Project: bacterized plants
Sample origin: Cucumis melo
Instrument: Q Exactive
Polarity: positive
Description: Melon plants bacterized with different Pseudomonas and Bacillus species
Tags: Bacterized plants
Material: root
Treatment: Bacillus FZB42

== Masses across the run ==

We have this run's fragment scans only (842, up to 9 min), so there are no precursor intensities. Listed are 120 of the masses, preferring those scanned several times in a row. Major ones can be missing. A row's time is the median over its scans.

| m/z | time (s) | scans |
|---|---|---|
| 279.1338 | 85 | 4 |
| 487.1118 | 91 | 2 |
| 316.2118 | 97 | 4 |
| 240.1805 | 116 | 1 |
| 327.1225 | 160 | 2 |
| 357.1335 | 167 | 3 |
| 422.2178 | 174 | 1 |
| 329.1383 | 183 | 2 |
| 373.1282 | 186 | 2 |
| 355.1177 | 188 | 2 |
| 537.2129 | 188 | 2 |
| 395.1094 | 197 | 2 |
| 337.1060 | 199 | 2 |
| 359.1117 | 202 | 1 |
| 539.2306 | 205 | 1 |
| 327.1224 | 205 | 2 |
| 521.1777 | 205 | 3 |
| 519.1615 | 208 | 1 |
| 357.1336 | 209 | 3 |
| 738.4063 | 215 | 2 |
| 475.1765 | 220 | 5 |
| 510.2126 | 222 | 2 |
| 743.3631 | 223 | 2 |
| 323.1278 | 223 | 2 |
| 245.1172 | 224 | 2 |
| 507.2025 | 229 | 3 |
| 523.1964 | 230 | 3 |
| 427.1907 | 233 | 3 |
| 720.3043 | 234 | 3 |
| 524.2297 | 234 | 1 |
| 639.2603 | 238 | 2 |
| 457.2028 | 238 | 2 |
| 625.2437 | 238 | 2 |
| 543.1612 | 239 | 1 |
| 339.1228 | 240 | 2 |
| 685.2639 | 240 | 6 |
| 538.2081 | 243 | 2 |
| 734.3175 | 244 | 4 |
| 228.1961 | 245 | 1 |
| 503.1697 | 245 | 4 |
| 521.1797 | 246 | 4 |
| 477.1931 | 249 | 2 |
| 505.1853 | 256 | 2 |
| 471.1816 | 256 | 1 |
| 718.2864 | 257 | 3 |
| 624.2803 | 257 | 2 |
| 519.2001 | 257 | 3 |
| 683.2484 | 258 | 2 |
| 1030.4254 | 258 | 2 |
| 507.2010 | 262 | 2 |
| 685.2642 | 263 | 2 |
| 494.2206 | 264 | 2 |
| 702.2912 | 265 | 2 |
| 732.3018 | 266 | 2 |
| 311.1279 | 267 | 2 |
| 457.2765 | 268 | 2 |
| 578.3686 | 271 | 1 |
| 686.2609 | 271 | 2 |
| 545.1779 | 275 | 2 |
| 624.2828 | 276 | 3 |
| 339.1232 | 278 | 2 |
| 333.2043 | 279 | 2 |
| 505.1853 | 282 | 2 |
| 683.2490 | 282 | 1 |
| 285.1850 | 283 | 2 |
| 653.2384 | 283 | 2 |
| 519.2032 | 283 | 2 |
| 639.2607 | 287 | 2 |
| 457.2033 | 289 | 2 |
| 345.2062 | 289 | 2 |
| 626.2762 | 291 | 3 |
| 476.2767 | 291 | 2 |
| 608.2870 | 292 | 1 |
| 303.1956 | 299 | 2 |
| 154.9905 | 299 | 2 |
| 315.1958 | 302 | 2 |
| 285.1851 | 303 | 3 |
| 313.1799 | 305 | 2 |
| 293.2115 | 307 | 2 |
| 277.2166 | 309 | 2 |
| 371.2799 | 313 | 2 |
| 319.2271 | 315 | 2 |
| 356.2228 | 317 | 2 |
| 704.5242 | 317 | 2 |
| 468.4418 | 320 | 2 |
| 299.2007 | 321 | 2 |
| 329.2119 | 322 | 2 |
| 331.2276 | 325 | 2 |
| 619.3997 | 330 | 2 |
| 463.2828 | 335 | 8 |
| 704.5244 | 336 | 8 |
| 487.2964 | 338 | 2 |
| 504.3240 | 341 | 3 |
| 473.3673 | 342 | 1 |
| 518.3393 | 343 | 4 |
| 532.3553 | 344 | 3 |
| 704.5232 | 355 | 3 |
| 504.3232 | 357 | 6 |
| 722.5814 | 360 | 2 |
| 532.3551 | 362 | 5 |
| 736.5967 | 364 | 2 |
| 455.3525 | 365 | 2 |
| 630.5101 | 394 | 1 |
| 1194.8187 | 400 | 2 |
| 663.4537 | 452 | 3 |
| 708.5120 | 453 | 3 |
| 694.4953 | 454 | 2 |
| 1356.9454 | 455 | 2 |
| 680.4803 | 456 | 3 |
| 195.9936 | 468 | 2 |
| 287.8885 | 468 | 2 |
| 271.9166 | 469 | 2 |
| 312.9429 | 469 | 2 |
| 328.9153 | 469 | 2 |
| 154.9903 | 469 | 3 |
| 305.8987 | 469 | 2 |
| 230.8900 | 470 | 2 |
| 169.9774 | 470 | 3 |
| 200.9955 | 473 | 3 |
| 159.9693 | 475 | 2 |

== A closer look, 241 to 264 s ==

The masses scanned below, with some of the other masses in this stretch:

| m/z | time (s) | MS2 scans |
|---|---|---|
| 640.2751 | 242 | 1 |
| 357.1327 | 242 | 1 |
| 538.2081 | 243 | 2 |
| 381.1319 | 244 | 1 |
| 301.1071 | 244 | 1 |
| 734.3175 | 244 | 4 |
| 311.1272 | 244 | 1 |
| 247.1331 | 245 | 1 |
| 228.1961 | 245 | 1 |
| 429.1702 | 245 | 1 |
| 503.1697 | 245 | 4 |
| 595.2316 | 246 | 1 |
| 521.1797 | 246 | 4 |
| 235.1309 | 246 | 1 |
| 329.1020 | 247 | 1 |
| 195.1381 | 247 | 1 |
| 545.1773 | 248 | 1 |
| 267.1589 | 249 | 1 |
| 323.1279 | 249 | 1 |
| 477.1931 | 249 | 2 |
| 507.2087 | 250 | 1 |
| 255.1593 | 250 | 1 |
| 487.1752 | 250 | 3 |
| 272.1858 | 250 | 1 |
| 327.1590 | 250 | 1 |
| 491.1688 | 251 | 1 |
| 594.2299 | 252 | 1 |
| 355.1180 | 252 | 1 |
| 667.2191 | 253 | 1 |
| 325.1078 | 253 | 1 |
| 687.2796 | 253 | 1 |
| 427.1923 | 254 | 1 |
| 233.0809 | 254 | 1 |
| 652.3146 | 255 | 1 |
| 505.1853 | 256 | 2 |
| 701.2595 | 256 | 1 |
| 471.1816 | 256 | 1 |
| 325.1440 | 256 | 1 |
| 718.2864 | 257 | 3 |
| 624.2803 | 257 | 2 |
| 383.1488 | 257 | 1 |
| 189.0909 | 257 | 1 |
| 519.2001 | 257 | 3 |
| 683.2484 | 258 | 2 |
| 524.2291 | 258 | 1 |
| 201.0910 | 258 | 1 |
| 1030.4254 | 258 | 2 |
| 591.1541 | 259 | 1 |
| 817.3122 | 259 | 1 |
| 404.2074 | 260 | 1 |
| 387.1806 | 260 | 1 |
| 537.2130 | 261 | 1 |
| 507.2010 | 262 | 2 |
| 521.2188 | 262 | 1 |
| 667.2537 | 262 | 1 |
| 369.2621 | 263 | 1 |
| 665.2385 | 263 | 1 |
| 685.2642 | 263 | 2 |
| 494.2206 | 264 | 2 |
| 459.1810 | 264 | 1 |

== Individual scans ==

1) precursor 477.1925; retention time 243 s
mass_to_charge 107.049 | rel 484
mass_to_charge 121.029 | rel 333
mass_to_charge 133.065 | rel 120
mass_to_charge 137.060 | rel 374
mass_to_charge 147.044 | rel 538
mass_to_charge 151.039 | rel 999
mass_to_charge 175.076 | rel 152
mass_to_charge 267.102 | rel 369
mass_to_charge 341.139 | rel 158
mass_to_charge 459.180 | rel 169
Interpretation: Best ion formula, uncertain: C28H29O7+. May be an in-source fragment. Estimated probability 0.64.
Peak assignments: m/z 107.049 C7H7O+ | m/z 121.029 C7H5O2+ | m/z 133.065 C9H9O+ | m/z 137.060 C8H9O2+ | m/z 147.044 C9H7O2+ | m/z 151.039 C8H7O3+ | m/z 175.076 C11H11O2+ | m/z 267.102 C17H15O3+ | m/z 341.139 C20H21O5+ | m/z 459.180 C28H27O6+

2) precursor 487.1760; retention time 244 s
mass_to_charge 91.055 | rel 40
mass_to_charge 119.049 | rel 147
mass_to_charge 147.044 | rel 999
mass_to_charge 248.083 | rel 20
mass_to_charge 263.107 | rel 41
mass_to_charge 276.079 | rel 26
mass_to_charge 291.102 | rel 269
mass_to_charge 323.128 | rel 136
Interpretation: Likely formula C29H26O7 ([M+H]+, ion C29H27O7+). Estimated probability 0.74.
Peak assignments: m/z 91.055 C7H7+ | m/z 119.049 C8H7O+ | m/z 147.044 C9H7O2+ | m/z 263.107 C18H15O2+ | m/z 291.102 C19H15O3+ | m/z 323.128 C20H19O4+

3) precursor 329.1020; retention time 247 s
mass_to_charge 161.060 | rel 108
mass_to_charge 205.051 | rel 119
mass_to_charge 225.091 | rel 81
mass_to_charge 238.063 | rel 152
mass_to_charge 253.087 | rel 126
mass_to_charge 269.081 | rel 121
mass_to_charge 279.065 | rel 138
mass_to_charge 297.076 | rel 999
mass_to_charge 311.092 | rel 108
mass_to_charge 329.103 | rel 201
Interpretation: Likely formula C18H16O6 ([M+H]+, ion C18H17O6+). Estimated probability 0.77.
Peak assignments: m/z 161.060 C10H9O2+ | m/z 205.051 C11H9O4+ | m/z 225.091 C15H13O2+ | m/z 238.063 C15H10O3+• | m/z 253.087 C16H13O3+ | m/z 269.081 C16H13O4+ | m/z 279.065 C17H11O4+ | m/z 297.076 C17H13O5+ | m/z 311.092 C18H15O5+ | m/z 329.103 C18H17O6+ precursor

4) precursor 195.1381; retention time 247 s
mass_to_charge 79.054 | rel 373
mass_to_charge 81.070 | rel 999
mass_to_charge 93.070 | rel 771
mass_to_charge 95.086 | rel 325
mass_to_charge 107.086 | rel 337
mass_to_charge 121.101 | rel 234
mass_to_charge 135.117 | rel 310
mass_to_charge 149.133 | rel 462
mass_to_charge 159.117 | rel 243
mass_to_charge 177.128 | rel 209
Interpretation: Ion formula C12H19O2+; adduct and structure open. Estimated probability 1.00.
Peak assignments: m/z 79.054 C6H7+ | m/z 81.070 C6H9+ | m/z 93.070 C7H9+ | m/z 95.086 C7H11+ | m/z 107.086 C8H11+ | m/z 121.101 C9H13+ | m/z 135.117 C10H15+ | m/z 149.133 C11H17+ | m/z 159.117 C12H15+ | m/z 177.128 C12H17O+

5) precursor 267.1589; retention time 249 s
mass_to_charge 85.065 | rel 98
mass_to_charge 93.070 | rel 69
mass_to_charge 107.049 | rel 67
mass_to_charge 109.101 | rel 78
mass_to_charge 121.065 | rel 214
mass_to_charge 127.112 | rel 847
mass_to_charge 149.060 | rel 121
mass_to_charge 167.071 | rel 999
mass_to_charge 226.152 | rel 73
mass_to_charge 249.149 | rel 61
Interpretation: Ion formula C15H23O4+; adduct and structure open. Estimated probability 1.00.
Peak assignments: m/z 85.065 C5H9O+ | m/z 93.070 C7H9+ | m/z 107.049 C7H7O+ | m/z 109.101 C8H13+ | m/z 121.065 C8H9O+ | m/z 127.112 C8H15O+ | m/z 149.060 C9H9O2+ | m/z 167.071 C9H11O3+ | m/z 249.149 C15H21O3+

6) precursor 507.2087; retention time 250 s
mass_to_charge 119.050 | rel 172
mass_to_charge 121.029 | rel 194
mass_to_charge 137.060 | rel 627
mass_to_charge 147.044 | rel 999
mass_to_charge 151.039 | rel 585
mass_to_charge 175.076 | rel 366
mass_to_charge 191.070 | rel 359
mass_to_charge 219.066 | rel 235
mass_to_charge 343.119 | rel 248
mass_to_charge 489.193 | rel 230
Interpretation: Formula candidates: C22H35O13+ 0.80. Top candidate: [M+H]+ of C22H34O13. Assuming C22H35O13+: assigned ions: 343.119 C19H19O6+, 219.066 C12H11O4+, 191.070 C11H11O3+, 175.076 C11H11O2+, 151.039 C8H7O3+, 147.044 C9H7O2+, 137.060 C8H9O2+, 121.029 C7H5O2+, 119.050 C8H7O+.

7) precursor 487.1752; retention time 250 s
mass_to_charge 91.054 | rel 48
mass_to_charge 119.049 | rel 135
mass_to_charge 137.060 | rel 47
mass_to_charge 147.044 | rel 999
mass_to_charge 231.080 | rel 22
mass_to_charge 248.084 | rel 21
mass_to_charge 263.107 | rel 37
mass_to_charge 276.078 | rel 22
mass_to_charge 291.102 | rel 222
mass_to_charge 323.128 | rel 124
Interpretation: Likely formula C29H26O7 ([M+H]+, ion C29H27O7+). Estimated probability 0.74.
Peak assignments: m/z 91.054 C7H7+ | m/z 119.049 C8H7O+ | m/z 137.060 C8H9O2+ | m/z 147.044 C9H7O2+ | m/z 291.102 C19H15O3+ | m/z 323.128 C20H19O4+

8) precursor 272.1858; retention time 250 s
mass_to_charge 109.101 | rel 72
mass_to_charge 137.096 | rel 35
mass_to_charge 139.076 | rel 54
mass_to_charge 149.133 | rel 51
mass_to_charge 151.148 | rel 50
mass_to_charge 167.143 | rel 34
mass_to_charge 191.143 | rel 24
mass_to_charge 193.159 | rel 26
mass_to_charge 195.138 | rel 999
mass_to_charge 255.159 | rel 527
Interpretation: Ion formula C14H26NO4+; adduct and structure open. Estimated probability 1.00.
Peak assignments: m/z 109.101 C8H13+ | m/z 139.076 C8H11O2+ | m/z 149.133 C11H17+ | m/z 151.148 C11H19+ | m/z 195.138 C12H19O2+ | m/z 255.159 C14H23O4+

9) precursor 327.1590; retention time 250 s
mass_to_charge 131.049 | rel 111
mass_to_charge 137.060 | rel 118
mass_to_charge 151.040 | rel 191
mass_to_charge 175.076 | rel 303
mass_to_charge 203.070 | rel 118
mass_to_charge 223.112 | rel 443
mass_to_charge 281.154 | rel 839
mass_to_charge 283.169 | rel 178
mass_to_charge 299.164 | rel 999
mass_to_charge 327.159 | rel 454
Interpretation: Ion formula C20H23O4+; adduct and structure open. Estimated probability 1.00.
Ranked candidates: CC12CCCC3(C)C1=C(OC2=O)C(=O)c1cc(C(C)(C)O)ccc13 as [M+H]+ 32% | Cc1c2c3c(cc(=O)c1C)CCC14C(=O)OC(CC1C)C(C2)C34O as [M+H]+ 6% | CC1(C(=O)O)CCCC2(C)C1=C(O)C(=O)c1cc(C(C)(C)O)ccc12 as [M+H-H2O]+ 5% | Cc1cc(=O)c(C)c2c3c1CC1C4CC(C)C(CC2)(C(=O)O4)C31O as [M+H]+ 5% | something else 52%
Peak assignments: m/z 131.049 C9H7O+ | m/z 137.060 C8H9O2+ | m/z 151.040 C8H7O3+ | m/z 175.076 C11H11O2+ | m/z 203.070 C12H11O3+ | m/z 223.112 C16H15O+ | m/z 281.154 C19H21O2+ | m/z 283.169 C19H23O2+ | m/z 299.164 C19H23O3+ | m/z 327.159 C20H23O4+ precursor

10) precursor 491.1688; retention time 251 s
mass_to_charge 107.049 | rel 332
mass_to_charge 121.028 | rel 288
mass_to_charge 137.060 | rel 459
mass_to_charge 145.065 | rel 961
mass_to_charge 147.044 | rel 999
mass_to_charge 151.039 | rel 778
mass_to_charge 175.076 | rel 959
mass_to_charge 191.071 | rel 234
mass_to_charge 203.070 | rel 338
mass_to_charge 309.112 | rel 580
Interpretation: Low-mass fragments fit 107.049 C7H7O+. Formula candidates: C21H32O11P+ 0.26; C26H28NaO8+ 0.10; C28H27O8+ 0.08.

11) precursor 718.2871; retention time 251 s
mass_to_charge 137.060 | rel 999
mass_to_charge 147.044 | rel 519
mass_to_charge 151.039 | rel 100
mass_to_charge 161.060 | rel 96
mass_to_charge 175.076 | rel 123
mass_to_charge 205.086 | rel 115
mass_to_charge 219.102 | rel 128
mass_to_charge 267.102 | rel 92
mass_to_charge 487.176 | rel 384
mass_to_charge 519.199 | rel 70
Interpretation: Best ion formula, uncertain: C39H44NO12+. Estimated probability 0.64.
Peak assignments: m/z 137.060 C8H9O2+ | m/z 147.044 C9H7O2+ | m/z 151.039 C8H7O3+ | m/z 161.060 C10H9O2+ | m/z 175.076 C11H11O2+ | m/z 205.086 C12H13O3+ | m/z 219.102 C13H15O3+ | m/z 267.102 C17H15O3+ | m/z 487.176 C29H27O7+

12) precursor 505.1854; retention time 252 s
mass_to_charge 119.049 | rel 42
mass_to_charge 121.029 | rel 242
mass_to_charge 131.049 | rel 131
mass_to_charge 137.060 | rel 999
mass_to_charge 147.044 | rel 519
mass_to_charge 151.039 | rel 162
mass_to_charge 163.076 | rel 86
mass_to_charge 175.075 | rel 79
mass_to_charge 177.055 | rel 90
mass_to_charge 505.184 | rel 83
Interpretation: Best ion formula, uncertain: C29H29O8+. Estimated probability 0.81.
Peak assignments: m/z 119.049 C8H7O+ | m/z 121.029 C7H5O2+ | m/z 131.049 C9H7O+ | m/z 137.060 C8H9O2+ | m/z 147.044 C9H7O2+ | m/z 151.039 C8H7O3+ | m/z 163.076 C10H11O2+ | m/z 175.075 C11H11O2+ | m/z 177.055 C10H9O3+ | m/z 505.184 C29H29O8+ precursor

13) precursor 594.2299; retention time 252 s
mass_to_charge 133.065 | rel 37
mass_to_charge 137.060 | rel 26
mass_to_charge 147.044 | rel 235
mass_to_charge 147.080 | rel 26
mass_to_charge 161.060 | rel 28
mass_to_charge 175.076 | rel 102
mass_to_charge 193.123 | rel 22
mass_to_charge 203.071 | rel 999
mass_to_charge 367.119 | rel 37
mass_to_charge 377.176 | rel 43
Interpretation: Formula candidates: C25H41NO13P+ 0.11; C27H36N3O12+ 0.10.

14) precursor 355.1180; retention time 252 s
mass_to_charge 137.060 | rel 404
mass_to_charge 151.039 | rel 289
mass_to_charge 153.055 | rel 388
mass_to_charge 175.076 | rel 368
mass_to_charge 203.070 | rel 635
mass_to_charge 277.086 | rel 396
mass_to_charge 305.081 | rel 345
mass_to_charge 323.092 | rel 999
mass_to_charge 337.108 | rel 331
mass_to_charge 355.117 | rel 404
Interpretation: Likely formula C20H18O6 ([M+H]+, ion C20H19O6+). Estimated probability 0.84.
Ranked candidates for C20H18O6 [M+H]+: COc1cc(C2Oc3c(OC)cc(C=CC=O)cc3C2C=O)ccc1O 28% | COc1cc(C=C(C=O)Oc2ccc(C=CC=O)cc2OC)ccc1O 15% | Preussidone, COc1cc(C2=CC(=O)C(C)(c3ccc(O)c(OC)c3)C2=O)ccc1O 13% | COc1cc(C=C(C=O)C(C=O)=Cc2ccc(O)c(OC)c2)ccc1O 4% | something else 40%
Peak assignments: m/z 137.060 C8H9O2+ | m/z 151.039 C8H7O3+ | m/z 153.055 C8H9O3+ | m/z 175.076 C11H11O2+ | m/z 203.070 C12H11O3+ | m/z 277.086 C18H13O3+ | m/z 305.081 C19H13O4+ | m/z 323.092 C19H15O5+ | m/z 337.108 C20H17O5+ | m/z 355.117 C20H19O6+ precursor

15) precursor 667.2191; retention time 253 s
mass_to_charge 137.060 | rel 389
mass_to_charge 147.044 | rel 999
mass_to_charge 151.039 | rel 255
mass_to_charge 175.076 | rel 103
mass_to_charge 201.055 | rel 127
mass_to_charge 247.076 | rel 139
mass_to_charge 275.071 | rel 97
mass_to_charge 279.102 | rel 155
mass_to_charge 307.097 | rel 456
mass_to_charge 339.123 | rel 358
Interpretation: Formula candidates: C38H35O11+ 0.52. Top candidate: [M+H]+ of C38H34O11. Assuming C38H35O11+: assigned ions: 339.123 C20H19O5+, 307.097 C19H15O4+, 279.102 C18H15O3+, 275.071 C18H11O3+, 247.076 C17H11O2+, 201.055 C12H9O3+, 175.076 C11H11O2+, 151.039 C8H7O3+, 147.044 C9H7O2+, 137.060 C8H9O2+.

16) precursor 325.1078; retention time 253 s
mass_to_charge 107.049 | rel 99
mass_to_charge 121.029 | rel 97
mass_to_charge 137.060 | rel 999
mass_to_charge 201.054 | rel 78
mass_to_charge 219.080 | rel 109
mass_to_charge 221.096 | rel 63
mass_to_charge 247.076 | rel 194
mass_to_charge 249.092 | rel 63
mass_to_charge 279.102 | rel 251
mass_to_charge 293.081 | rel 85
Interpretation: Ion formula C19H17O5+; adduct and structure open. Estimated probability 0.99.
Peak assignments: m/z 107.049 C7H7O+ | m/z 121.029 C7H5O2+ | m/z 137.060 C8H9O2+ | m/z 201.054 C12H9O3+ | m/z 219.080 C16H11O+ | m/z 221.096 C16H13O+ | m/z 247.076 C17H11O2+ | m/z 249.092 C17H13O2+ | m/z 279.102 C18H15O3+ | m/z 293.081 C18H13O4+

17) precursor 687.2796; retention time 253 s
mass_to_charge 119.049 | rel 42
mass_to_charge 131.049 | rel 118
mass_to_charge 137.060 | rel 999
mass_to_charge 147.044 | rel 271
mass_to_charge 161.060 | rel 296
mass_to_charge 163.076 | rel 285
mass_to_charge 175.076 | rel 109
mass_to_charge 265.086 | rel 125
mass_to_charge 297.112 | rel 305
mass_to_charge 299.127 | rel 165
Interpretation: Formula candidates: C39H43O11+ 0.45.

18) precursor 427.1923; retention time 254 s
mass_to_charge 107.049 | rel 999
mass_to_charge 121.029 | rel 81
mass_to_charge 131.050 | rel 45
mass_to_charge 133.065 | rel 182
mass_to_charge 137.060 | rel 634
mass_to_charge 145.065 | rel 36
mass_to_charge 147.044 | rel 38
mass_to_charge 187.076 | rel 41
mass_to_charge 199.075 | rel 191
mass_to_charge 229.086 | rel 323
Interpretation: Best ion formula, uncertain: C28H27O4+. Estimated probability 0.62.
Peak assignments: m/z 107.049 C7H7O+ | m/z 121.029 C7H5O2+ | m/z 131.050 C9H7O+ | m/z 133.065 C9H9O+ | m/z 137.060 C8H9O2+ | m/z 187.076 C12H11O2+ | m/z 199.075 C13H11O2+ | m/z 229.086 C14H13O3+

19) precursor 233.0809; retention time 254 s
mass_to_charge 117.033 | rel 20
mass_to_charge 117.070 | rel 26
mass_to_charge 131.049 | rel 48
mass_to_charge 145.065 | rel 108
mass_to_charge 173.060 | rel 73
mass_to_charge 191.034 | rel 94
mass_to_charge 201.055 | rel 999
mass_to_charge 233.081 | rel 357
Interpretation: Ion formula C13H13O4+; adduct and structure open. Estimated probability 0.99.
Peak assignments: m/z 131.049 C9H7O+ | m/z 145.065 C10H9O+ | m/z 173.060 C11H9O2+ | m/z 191.034 C10H7O4+ | m/z 201.055 C12H9O3+ | m/z 233.081 C13H13O4+ precursor

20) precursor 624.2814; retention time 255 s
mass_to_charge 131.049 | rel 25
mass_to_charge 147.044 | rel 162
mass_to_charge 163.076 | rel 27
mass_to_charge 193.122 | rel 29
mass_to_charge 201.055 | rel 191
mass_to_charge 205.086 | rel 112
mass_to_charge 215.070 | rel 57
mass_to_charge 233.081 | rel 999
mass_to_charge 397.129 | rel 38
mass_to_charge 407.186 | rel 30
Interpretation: Formula candidates: C34H42NO10+ 0.55. Assuming C34H42NO10+: fragment formulas: 233.081 C13H13O4+, 215.070 C13H11O3+, 205.086 C12H13O3+, 201.055 C12H9O3+, 147.044 C9H7O2+.

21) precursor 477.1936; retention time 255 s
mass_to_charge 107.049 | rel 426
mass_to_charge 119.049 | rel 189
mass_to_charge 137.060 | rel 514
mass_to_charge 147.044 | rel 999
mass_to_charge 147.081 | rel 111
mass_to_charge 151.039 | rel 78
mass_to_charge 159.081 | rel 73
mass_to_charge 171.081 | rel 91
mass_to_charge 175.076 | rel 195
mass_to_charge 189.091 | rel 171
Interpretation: Formula C28H28O7 ([M+H]+), rings plus double bonds: 15. No structure assigned.
Peak assignments: m/z 107.049 C7H7O+ | m/z 119.049 C8H7O+ | m/z 137.060 C8H9O2+ | m/z 147.044 C9H7O2+ | m/z 147.081 C10H11O+ | m/z 151.039 C8H7O3+ | m/z 159.081 C11H11O+ | m/z 171.081 C12H11O+ | m/z 175.076 C11H11O2+ | m/z 189.091 C12H13O2+

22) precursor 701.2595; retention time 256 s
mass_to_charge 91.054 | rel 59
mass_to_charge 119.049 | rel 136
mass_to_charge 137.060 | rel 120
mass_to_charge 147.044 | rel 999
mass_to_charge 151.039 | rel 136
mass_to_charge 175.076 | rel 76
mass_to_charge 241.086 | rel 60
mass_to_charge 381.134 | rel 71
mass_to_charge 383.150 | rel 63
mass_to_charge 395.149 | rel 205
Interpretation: Likely formula C39H40O12 ([M+H]+, ion C39H41O12+). Estimated probability 0.80.
Peak assignments: m/z 91.054 C7H7+ | m/z 119.049 C8H7O+ | m/z 137.060 C8H9O2+ | m/z 147.044 C9H7O2+ | m/z 151.039 C8H7O3+ | m/z 175.076 C11H11O2+ | m/z 241.086 C15H13O3+ | m/z 381.134 C22H21O6+ | m/z 383.150 C22H23O6+ | m/z 395.149 C23H23O6+

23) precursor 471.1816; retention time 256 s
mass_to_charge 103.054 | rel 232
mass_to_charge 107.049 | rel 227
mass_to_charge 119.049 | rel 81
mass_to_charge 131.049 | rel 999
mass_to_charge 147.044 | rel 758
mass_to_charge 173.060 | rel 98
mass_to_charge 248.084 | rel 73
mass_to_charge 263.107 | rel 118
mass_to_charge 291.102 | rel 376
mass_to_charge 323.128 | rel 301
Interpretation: Best ion formula, uncertain: C29H27O6+. Estimated probability 0.51.
Peak assignments: m/z 103.054 C8H7+ | m/z 107.049 C7H7O+ | m/z 119.049 C8H7O+ | m/z 131.049 C9H7O+ | m/z 147.044 C9H7O2+ | m/z 173.060 C11H9O2+ | m/z 263.107 C18H15O2+ | m/z 291.102 C19H15O3+ | m/z 323.128 C20H19O4+

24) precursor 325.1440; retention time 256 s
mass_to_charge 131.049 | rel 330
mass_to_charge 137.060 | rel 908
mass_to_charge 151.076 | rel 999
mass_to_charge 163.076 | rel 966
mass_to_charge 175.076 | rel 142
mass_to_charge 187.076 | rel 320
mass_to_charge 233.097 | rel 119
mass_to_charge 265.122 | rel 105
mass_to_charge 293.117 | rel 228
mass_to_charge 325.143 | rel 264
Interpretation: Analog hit: Secoisolariciresinol | COc1cc(CC(CO)C(CO)Cc2ccc(O)c(OC)c2)ccc1O | [M+H-2H2O]+ | delta -2.0157 | -H2. 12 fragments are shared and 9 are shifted. That gives C20H21O4+. Treat the relationship as a lead only.
Peak assignments: m/z 131.049 C9H7O+ | m/z 137.060 C8H9O2+ | m/z 151.076 C9H11O2+ | m/z 163.076 C10H11O2+ | m/z 175.076 C11H11O2+ | m/z 187.076 C12H11O2+ | m/z 233.097 C17H13O+ | m/z 265.122 C18H17O2+ | m/z 293.117 C19H17O3+ | m/z 325.143 C20H21O4+ precursor

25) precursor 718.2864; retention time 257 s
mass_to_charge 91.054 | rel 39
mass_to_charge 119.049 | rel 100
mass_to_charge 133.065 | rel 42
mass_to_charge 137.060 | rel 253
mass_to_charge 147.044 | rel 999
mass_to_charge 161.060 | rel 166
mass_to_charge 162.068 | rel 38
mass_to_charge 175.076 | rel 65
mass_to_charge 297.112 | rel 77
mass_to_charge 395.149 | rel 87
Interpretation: Comes out with scan 22, and together they fit one molecule, C39H40O12, as [M+H]+ there and [M+NH4]+ here. That would make the ion C39H44NO12+.
Peak assignments: m/z 119.049 C8H7O+ | m/z 133.065 C9H9O+ | m/z 137.060 C8H9O2+ | m/z 147.044 C9H7O2+ | m/z 161.060 C10H9O2+ | m/z 175.076 C11H11O2+ | m/z 297.112 C18H17O4+ | m/z 395.149 C23H23O6+

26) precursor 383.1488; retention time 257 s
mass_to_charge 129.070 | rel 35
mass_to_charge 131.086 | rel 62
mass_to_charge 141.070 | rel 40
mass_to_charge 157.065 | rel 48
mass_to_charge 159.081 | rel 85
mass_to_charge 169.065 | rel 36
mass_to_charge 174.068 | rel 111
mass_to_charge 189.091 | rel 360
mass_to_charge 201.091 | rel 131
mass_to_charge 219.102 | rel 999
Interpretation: Best ion formula, uncertain: C22H23O6+. Estimated probability 0.66.
Peak assignments: m/z 131.086 C10H11+ | m/z 141.070 C11H9+ | m/z 157.065 C11H9O+ | m/z 159.081 C11H11O+ | m/z 174.068 C11H10O2+• | m/z 189.091 C12H13O2+ | m/z 201.091 C13H13O2+ | m/z 219.102 C13H15O3+

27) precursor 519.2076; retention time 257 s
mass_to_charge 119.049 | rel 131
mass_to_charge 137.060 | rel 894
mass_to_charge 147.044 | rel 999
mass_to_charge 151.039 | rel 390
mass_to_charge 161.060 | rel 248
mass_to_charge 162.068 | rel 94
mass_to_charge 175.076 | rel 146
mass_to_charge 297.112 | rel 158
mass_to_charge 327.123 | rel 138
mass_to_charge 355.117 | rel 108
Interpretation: Best ion formula, uncertain: C23H35O13+. Estimated probability 0.65.
Peak assignments: m/z 119.049 C8H7O+ | m/z 137.060 C8H9O2+ | m/z 147.044 C9H7O2+ | m/z 151.039 C8H7O3+ | m/z 161.060 C10H9O2+ | m/z 175.076 C11H11O2+ | m/z 355.117 C20H19O6+

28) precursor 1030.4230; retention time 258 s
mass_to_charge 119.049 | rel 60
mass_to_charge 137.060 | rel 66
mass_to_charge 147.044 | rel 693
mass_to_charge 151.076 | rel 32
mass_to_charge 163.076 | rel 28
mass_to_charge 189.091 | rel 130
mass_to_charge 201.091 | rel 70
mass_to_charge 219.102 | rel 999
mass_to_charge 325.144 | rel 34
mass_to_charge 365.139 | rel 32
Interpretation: [2M+NH4]+ of C29H30O8; probably Lariciresinol p-coumarate, COc1cc(CC2COC(c3ccc(O)c(OC)c3)C2COC(=O)C=Cc2ccc(O)cc2)ccc1O or a near isomer. Another ion of the same compound would help confirm this. Estimated probability 0.81.
Peak assignments: m/z 119.049 C8H7O+ | m/z 137.060 C8H9O2+ | m/z 147.044 C9H7O2+ | m/z 189.091 C12H13O2+ | m/z 201.091 C13H13O2+ | m/z 219.102 C13H15O3+

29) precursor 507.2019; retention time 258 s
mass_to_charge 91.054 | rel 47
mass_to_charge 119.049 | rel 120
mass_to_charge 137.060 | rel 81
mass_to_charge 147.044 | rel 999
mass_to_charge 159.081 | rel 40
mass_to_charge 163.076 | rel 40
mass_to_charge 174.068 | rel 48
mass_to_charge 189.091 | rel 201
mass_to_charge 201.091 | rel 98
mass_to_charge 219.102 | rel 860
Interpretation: Appears at about the same time as scan 28, and together they fit one molecule, C29H30O8, as [2M+NH4]+ there and [M+H]+ here. [M+H]+ of Lariciresinol p-coumarate (C29H30O8); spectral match. COc1cc(CC2COC(c3ccc(O)c(OC)c3)C2COC(=O)C=Cc2ccc(O)cc2)ccc1O.
Peak assignments: m/z 91.054 C7H7+ benzyl/tropylium | m/z 119.049 C8H7O+ (*C=Cc1ccc(O)cc1) | m/z 137.060 C8H9O2+ (*Cc1ccc(O)c(OC)c1) | m/z 147.044 C9H7O2+ coumaroyl acylium | m/z 159.081 C11H11O+ | m/z 163.076 C10H11O2+ | m/z 189.091 C12H13O2+ | m/z 201.091 C13H13O2+ | m/z 219.102 C13H15O3+

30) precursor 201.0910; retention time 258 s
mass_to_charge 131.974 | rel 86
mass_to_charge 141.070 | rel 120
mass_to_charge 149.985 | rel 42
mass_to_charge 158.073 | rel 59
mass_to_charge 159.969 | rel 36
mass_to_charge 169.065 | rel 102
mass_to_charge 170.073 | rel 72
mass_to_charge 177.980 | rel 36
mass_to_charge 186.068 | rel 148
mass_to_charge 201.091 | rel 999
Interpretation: Ion formula C13H13O2+; adduct and structure open. Estimated probability 1.00.
Peak assignments: m/z 141.070 C11H9+ | m/z 158.073 C11H10O+• | m/z 169.065 C12H9O+ | m/z 170.073 C12H10O+• | m/z 186.068 C12H10O2+• | m/z 201.091 C13H13O2+ precursor

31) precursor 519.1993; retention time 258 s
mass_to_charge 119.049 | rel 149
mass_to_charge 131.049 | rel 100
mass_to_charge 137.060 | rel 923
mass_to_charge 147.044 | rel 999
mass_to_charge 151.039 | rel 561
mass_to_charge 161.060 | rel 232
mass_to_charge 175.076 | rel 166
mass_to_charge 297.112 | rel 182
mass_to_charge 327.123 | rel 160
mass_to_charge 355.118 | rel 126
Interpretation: Ion formula C30H31O8+; adduct and structure open. Estimated probability 0.97.
Peak assignments: m/z 119.049 C8H7O+ | m/z 131.049 C9H7O+ | m/z 137.060 C8H9O2+ | m/z 147.044 C9H7O2+ | m/z 151.039 C8H7O3+ | m/z 161.060 C10H9O2+ | m/z 175.076 C11H11O2+ | m/z 297.112 C18H17O4+ | m/z 327.123 C19H19O5+ | m/z 355.118 C20H19O6+

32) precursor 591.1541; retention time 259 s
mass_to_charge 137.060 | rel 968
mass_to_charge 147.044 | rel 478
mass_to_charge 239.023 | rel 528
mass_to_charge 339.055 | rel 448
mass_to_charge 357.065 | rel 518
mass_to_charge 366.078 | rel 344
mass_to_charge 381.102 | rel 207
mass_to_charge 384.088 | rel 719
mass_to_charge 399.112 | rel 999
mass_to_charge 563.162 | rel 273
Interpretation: Formula candidates: C28H31O12S+ 0.25.

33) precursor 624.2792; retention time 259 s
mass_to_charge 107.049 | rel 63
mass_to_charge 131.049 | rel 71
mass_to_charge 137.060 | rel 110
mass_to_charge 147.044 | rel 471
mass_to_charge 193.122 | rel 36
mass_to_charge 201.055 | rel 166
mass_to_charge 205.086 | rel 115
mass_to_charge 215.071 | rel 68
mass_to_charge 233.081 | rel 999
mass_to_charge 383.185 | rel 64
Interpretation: Formula candidates: C27H47NO13P+ 0.65; C32H43NNaO10+ 0.11. Assuming C27H47NO13P+: fragments: 233.081 C13H13O4+, 215.071 C13H11O3+, 205.086 C12H13O3+, 201.055 C12H9O3+, 147.044 C9H7O2+, 137.060 C8H9O2+, 131.049 C9H7O+, 107.049 C7H7O+.

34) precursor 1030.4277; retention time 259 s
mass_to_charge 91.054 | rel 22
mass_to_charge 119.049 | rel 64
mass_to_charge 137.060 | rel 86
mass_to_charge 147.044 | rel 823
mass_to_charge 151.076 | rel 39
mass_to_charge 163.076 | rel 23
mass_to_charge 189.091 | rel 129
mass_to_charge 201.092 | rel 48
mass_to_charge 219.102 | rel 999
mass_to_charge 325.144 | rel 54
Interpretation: [2M+NH4]+ of C29H30O8; probably Lariciresinol p-coumarate, COc1cc(CC2COC(c3ccc(O)c(OC)c3)C2COC(=O)C=Cc2ccc(O)cc2)ccc1O or a near isomer. Another ion of the same compound would help confirm this. Estimated probability 0.75.
Peak assignments: m/z 119.049 C8H7O+ | m/z 137.060 C8H9O2+ | m/z 147.044 C9H7O2+ | m/z 189.091 C12H13O2+ | m/z 201.092 C13H13O2+ | m/z 219.102 C13H15O3+ | m/z 325.144 C20H21O4+

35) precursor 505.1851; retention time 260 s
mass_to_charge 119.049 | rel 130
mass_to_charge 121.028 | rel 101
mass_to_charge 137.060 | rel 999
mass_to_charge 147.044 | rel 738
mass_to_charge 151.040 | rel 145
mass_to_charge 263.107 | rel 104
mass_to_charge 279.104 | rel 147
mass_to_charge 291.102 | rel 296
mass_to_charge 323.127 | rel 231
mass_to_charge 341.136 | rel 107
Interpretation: Best ion formula, uncertain: C29H29O8+. Estimated probability 0.81.
Peak assignments: m/z 119.049 C8H7O+ | m/z 121.028 C7H5O2+ | m/z 137.060 C8H9O2+ | m/z 147.044 C9H7O2+ | m/z 151.040 C8H7O3+ | m/z 263.107 C18H15O2+ | m/z 291.102 C19H15O3+ | m/z 323.127 C20H19O4+

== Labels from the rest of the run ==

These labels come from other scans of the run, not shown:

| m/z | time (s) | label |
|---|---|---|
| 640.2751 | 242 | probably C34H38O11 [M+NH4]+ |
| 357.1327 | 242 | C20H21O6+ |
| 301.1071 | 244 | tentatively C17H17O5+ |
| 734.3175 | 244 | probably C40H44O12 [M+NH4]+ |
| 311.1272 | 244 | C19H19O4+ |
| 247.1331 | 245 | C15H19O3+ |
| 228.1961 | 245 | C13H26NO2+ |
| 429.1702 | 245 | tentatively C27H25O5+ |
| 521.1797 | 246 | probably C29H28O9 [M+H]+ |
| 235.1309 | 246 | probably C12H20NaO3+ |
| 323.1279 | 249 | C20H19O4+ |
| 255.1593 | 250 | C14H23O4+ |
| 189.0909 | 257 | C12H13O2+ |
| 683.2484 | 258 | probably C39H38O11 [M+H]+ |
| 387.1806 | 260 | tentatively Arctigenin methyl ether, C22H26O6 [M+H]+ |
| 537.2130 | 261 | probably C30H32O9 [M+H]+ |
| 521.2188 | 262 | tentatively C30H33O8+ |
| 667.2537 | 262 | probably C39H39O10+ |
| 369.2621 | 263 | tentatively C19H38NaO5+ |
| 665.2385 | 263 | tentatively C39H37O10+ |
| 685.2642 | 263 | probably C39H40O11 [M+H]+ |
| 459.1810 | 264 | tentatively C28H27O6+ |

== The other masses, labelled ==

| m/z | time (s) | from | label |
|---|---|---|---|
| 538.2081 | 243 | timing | probably [M+NH4]+ of the molecule that gives 521.1797 (C29H28O9) |
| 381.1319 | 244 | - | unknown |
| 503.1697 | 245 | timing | probably [M+H-H2O]+ of the molecule that gives 521.1797 (C29H28O9) |
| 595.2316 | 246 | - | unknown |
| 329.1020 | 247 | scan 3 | probably C18H16O6 [M+H]+ |
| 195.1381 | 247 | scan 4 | C12H19O2+ |
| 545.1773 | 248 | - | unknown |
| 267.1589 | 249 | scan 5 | C15H23O4+ |
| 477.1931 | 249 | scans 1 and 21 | probably C28H28O7 [M+H]+ |
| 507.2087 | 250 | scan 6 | unknown |
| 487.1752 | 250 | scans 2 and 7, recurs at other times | probably C29H26O7 [M+H]+ (perhaps background, or a peak's tail) |
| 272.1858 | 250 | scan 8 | C14H26NO4+ |
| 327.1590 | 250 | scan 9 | C20H23O4+ |
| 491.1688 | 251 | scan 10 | unknown |
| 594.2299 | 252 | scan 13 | unknown |
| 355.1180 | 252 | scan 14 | probably C20H18O6 [M+H]+ |
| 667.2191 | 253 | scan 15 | unknown |
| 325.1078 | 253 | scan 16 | C19H17O5+ |
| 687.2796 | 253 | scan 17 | unknown |
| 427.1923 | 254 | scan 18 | tentatively C28H27O4+ |
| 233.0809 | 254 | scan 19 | C13H13O4+ |
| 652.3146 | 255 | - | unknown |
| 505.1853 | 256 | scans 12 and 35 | tentatively C29H29O8+ |
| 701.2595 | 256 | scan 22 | probably C39H40O12 [M+H]+ |
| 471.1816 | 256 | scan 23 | tentatively C29H27O6+ |
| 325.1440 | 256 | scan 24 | C20H21O4+ |
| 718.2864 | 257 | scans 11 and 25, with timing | probably [M+NH4]+ of the molecule that gives 701.2595 (C39H40O12) |
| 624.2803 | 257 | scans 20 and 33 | unknown |
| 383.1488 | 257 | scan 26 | tentatively C22H23O6+ |
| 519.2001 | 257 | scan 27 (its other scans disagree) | tentatively C23H35O13+ |
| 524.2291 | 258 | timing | probably [M+NH4]+ of the molecule that gives 507.2010 (putatively Lariciresinol p-coumarate) |
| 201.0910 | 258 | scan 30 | C13H13O2+ |
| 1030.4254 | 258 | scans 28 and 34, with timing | probably [2M+NH4]+ of the molecule that gives 507.2010 (putatively Lariciresinol p-coumarate) |
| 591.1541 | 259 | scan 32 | unknown |
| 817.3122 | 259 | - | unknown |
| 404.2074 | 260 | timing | probably [M+NH4]+ of the molecule that gives 387.1806 (tentatively Arctigenin methyl ether) |
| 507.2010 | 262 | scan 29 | putatively Lariciresinol p-coumarate, C29H30O8 [M+H]+ |
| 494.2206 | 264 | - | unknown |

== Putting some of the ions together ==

- At 246 s, 3 masses probably come from one molecule, C29H28O9: 521.1797 [M+H]+, 538.2081 [M+NH4]+ and 503.1697 [M+H-H2O]+.
- At 256 s, 2 masses probably come from one molecule, C39H40O12: 701.2595 [M+H]+ and 718.2864 [M+NH4]+.
- At 260 s, 2 masses probably come from one molecule, tentatively Arctigenin methyl ether (C22H26O6): 387.1806 [M+H]+ and 404.2074 [M+NH4]+.
- At 262 s, 3 masses probably come from one molecule, putatively Lariciresinol p-coumarate (C29H30O8): 507.2010 [M+H]+, 524.2291 [M+NH4]+ and 1030.4254 [2M+NH4]+.